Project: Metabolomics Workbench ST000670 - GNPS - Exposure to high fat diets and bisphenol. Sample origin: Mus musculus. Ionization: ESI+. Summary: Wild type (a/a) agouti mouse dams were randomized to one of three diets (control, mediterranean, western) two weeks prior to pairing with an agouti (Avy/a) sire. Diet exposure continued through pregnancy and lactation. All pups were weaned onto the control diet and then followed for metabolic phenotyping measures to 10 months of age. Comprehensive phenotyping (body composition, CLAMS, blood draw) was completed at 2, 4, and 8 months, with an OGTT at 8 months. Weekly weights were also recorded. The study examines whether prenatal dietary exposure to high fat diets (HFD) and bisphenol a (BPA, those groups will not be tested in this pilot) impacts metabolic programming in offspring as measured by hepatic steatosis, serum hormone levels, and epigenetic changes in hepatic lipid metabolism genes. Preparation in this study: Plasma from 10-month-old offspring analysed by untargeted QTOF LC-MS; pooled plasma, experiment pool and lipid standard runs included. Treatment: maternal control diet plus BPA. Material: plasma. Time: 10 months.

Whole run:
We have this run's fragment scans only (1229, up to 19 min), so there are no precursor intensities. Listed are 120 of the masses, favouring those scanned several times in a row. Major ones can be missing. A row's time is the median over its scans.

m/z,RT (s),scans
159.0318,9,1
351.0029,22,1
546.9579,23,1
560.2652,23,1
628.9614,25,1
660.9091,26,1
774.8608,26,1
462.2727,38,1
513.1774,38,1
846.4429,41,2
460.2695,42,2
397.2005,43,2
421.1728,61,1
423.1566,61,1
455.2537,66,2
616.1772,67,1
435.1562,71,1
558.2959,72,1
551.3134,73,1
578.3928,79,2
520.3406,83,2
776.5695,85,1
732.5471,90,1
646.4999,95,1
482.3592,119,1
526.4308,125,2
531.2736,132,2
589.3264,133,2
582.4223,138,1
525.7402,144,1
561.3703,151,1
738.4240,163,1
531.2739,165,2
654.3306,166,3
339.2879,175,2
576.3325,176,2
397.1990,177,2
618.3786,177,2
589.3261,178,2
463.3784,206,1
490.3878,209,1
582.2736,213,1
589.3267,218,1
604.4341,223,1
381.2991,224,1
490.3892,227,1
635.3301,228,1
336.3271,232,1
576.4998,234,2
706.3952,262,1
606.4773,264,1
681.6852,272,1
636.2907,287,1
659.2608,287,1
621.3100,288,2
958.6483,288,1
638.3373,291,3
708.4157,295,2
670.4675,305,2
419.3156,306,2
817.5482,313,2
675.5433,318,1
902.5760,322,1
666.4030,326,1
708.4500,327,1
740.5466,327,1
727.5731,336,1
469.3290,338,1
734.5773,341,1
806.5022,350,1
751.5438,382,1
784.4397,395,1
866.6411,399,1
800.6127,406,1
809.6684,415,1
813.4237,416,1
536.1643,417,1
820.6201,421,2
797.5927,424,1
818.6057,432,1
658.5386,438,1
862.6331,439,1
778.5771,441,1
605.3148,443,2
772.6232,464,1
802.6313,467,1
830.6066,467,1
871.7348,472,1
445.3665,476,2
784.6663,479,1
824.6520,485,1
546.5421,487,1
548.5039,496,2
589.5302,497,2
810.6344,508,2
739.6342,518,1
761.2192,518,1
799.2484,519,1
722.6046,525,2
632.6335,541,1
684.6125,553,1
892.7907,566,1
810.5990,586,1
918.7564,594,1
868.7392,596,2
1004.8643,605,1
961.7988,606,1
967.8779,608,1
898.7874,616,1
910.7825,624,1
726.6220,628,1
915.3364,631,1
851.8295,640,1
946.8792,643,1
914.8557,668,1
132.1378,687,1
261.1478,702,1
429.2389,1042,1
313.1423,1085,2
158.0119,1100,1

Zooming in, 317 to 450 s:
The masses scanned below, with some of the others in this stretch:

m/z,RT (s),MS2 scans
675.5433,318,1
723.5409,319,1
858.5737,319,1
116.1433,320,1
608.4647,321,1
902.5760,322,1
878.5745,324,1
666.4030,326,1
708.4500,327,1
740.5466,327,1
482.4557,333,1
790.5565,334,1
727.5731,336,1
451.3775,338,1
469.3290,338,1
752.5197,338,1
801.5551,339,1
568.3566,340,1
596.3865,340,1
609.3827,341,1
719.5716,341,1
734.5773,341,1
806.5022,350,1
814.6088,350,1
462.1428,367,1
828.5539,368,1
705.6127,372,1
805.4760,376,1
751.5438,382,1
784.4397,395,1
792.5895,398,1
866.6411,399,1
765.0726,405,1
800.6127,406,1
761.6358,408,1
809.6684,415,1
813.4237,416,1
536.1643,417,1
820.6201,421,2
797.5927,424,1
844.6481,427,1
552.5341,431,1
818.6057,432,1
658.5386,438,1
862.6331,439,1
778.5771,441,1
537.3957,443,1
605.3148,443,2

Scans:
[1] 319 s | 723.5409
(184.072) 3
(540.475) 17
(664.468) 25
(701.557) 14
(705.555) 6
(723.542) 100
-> Lipid SM 34:2;O2 (C39H77N2O6P, [M+Na]+); chains and positions are not fixed. Confidence 0.91.
Peak assignments: 664.468 C36H68NNaO6P+ (loss of C3H9N); 723.542 C39H77N2NaO6P+ (precursor)

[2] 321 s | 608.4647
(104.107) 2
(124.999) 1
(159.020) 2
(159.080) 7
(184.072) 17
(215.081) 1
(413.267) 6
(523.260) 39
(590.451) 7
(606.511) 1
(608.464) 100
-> Level 3: LPC 24:0 | C32H66NO7P | [M+H]+.
Peak assignments: 104.107 C5H14NO+; 159.020 C6H8O3P+; 159.080 C11H11O+; 184.072 C5H15NO4P+; 413.267 C19H42O7P+; 590.451 C32H65NO6P+ (loss of H2O); 608.464 C32H67NO7P+ (precursor)

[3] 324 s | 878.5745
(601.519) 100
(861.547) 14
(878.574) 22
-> C45H85NO13P+; most likely C45H81O13P as [M+NH4]+. No structure assigned. Confidence 1.00. Likely class: Glycerophospholipids.
Peak assignments: 601.519 C39H69O4+; 861.547 C45H82O13P+ (loss of NH3); 878.574 C45H85NO13P+ (precursor)

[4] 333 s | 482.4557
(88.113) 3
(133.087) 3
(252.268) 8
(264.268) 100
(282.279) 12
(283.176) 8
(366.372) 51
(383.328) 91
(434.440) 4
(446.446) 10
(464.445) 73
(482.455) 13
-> ceramide; Cer 18:1;O2/12:0; C30H59NO3; [M+H]+.
Peak assignments: 252.268 C17H34N+; 264.268 C18H34N+; 282.279 C18H36NO+; 366.372 C24H48NO+; 464.445 C30H58NO2+ (loss of H2O); 482.455 C30H60NO3+ (precursor)

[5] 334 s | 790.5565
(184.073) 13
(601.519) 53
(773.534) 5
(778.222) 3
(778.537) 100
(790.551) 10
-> Fragments are those of a phosphatidylglycerol (or its isomer BMP). Mass fits PG 36:3, C42H77O10P, as [M+NH4]+.
Peak assignments: 601.519 C39H69O4+; 773.534 C42H78O10P+ (loss of NH3); 790.551 C42H81NO10P+ (precursor)

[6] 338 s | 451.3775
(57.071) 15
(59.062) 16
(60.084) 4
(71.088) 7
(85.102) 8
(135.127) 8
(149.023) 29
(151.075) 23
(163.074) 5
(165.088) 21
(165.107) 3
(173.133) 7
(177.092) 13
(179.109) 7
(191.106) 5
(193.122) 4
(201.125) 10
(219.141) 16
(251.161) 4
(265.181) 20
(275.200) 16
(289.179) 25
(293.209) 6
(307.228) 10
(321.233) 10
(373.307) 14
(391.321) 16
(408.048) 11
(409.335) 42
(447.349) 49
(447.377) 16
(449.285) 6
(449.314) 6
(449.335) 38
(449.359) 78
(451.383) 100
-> By mass alone: 173.133 C13H17+, 85.102 C6H13+, 57.071 C4H9+.

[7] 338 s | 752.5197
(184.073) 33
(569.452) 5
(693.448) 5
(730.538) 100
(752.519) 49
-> Best ion formula, uncertain: C40H76NNaO8P+. This scan alone may not settle the call. Much of the strong signal is not assigned to this ion.

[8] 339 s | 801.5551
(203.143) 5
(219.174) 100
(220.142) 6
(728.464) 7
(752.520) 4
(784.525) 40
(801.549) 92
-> Tentatively Irganox 3114, CC(C)(C)c1cc(Cn2c(=O)n(Cc3cc(C(C)(C)C)c(O)c(C(C)(C)C)c3)c(=O)n(Cc3cc(C(C)(C)C)c(O)c(C(C)(C)C)c3)c2=O)cc(C(C)(C)C)c1O (C48H69N3O6, [M+NH4]+). Confidence 0.66.
Possible structures for C48H69N3O6 [M+NH4]+ (probability): Irganox 3114, CC(C)(C)c1cc(Cn2c(=O)n(Cc3cc(C(C)(C)C)c(O)c(C(C)(C)C)c3)c(=O)n(Cc3cc(C(C)(C)C)c(O)c(C(C)(C)C)c3)c2=O)cc(C(C)(C)C)c1O, p=66%; other, p=34%
Peak assignments: 203.143 C14H19O+; 219.174 C15H23O+; 728.464 C44H62N3O6+ (loss of C4H11N); 784.525 C48H70N3O6+ (loss of NH3); 801.549 C48H73N4O6+ (precursor)

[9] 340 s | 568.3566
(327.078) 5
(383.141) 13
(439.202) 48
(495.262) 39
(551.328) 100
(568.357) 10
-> C34H51NO4P+; most likely C34H47O4P as [M+NH4]+. No structure assigned. Confidence 0.90.
Possible structures for C34H47O4P [M+NH4]+ (probability): bis(2,4-ditert-butylphenyl) phenyl phosphate, CC(C)(C)c1ccc(OP(=O)(Oc2ccccc2)Oc2ccc(C(C)(C)C)cc2C(C)(C)C)c(C(C)(C)C)c1, p=22%; CC(C)(C)c1ccc(OP(=O)(Oc2ccc(C(C)(C)C)cc2)Oc2ccc(C(C)(C)C)cc2C(C)(C)C)cc1 (in silico), p=12%; other, p=66%
Peak assignments: 327.078 C18H16O4P+; 383.141 C22H24O4P+; 439.202 C26H32O4P+; 551.328 C34H48O4P+ (loss of NH3); 568.357 C34H51NO4P+ (precursor)

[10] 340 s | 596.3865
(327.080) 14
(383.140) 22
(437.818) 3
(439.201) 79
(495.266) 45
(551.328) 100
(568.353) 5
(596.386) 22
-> Precursor loses C2H7N to 551.328. Formula candidates: C36H55NO4P+ 0.14.

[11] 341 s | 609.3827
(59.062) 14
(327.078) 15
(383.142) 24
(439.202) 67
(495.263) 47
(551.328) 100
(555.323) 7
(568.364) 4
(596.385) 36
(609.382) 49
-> Best ion formula, uncertain: C36H54N2O4P+. Another ion of the same compound would help confirm this. Confidence 0.87.
Peak assignments: 383.142 C22H24O4P+; 439.202 C26H32O4P+; 495.263 C30H40O4P+; 551.328 C34H48O4P+ (loss of C2H6N2); 609.382 C36H54N2O4P+ (precursor)

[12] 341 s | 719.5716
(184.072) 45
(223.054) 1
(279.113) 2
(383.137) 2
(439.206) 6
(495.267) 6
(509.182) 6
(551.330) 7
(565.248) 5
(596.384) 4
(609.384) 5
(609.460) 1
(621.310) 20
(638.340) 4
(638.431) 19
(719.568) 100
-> Best ion formula, uncertain: C39H80N2O7P+. This scan alone may not settle the call.

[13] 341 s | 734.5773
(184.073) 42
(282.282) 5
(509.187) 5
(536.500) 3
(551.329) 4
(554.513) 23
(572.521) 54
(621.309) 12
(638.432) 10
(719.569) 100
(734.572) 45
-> Precursor loses C6H10O5 to 572.521, C6H12O6 to 554.513.

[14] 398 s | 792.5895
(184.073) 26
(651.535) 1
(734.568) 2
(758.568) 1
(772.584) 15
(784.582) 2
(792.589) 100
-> [M+H]+ of PC O-38:6, C46H82NO7P (rule-based lipid annotation). Sum composition; the individual chains are not resolved.
Peak assignments: 184.073 C5H15NO4P+; 792.589 C46H83NO7P+ (precursor)

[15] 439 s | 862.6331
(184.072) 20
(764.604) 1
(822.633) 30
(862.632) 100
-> Lipid: PC 42:6 (C50H88NO8P, [M+H]+). Only the total of carbons and double bonds is known.
Peak assignments: 184.072 C5H15NO4P+; 862.632 C50H89NO8P+ (precursor)

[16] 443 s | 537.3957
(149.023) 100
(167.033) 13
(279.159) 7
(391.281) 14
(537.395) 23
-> The ion is C35H53O4+. Confidence 0.97.
Peak assignments: 149.023 C8H5O3+; 167.033 C8H7O4+; 279.159 C16H23O4+; 537.395 C35H53O4+ (precursor)

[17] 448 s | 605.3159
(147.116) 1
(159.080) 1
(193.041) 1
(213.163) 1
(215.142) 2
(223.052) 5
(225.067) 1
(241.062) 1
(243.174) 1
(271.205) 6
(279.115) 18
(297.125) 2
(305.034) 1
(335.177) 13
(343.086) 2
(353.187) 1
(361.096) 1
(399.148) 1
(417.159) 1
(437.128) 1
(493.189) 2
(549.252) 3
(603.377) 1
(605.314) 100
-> Putatively Bis (2,4-di-tert-butylphenyl) pentaerythritol diphosphite (C33H50O6P2, [M+H]+): CC(C)(C)c1ccc(OP2OCC3(CO2)COP(Oc2ccc(C(C)(C)C)cc2C(C)(C)C)OC3)c(C(C)(C)C)c1.
Peak assignments: 159.080 C11H11O+; 213.163 C16H21+; 215.142 C15H19O+; 223.052 C11H12O3P+; 243.174 C17H23O+; 271.205 C19H27O+; 279.115 C15H20O3P+; 335.177 C19H28O3P+; 605.314 C33H51O6P2+ (precursor)

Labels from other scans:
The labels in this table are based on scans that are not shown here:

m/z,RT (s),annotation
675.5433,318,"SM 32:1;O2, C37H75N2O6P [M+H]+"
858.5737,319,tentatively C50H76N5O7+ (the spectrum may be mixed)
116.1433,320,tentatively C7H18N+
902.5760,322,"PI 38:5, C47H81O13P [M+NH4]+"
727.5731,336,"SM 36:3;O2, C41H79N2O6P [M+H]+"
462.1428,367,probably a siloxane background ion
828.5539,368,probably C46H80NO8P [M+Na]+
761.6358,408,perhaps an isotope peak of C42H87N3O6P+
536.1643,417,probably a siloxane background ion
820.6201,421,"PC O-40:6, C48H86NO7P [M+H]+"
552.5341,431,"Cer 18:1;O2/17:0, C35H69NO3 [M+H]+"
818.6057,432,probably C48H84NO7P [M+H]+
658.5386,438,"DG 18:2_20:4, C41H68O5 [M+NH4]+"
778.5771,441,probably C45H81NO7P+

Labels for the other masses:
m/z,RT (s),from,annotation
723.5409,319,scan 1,"SM 34:2;O2, C39H77N2O6P [M+Na]+"
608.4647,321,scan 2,"LPC 24:0, C32H66NO7P [M+H]+"
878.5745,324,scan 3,probably C45H81O13P [M+NH4]+
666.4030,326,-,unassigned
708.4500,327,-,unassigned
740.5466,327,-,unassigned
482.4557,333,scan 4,"Cer 18:1;O2/12:0, C30H59NO3 [M+H]+"
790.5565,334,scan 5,"PG 36:3 or its isomer BMP, C42H77O10P [M+NH4]+"
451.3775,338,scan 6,unassigned
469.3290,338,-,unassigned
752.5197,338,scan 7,tentatively C40H76NNaO8P+ (the spectrum may be mixed)
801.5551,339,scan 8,"tentatively Irganox 3114, C48H69N3O6 [M+NH4]+, usually a lab contaminant"
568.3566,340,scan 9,probably C34H47O4P [M+NH4]+
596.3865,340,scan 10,unassigned
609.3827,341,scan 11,tentatively C36H54N2O4P+
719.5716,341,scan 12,tentatively C39H80N2O7P+
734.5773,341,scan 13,unassigned
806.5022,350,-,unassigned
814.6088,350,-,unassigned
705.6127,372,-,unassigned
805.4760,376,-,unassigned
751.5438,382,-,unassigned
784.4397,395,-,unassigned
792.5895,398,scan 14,"PC O-38:6, C46H82NO7P [M+H]+"
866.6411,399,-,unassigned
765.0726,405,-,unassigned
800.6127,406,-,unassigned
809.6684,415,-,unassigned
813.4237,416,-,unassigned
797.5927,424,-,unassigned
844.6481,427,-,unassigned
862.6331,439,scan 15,"PC 42:6, C50H88NO8P [M+H]+"
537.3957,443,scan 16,C35H53O4+
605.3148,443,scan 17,"putatively Bis (2,4-di-tert-butylphenyl) pentaerythritol diphosphite, C33H50O6P2 [M+H]+, usually a lab contaminant"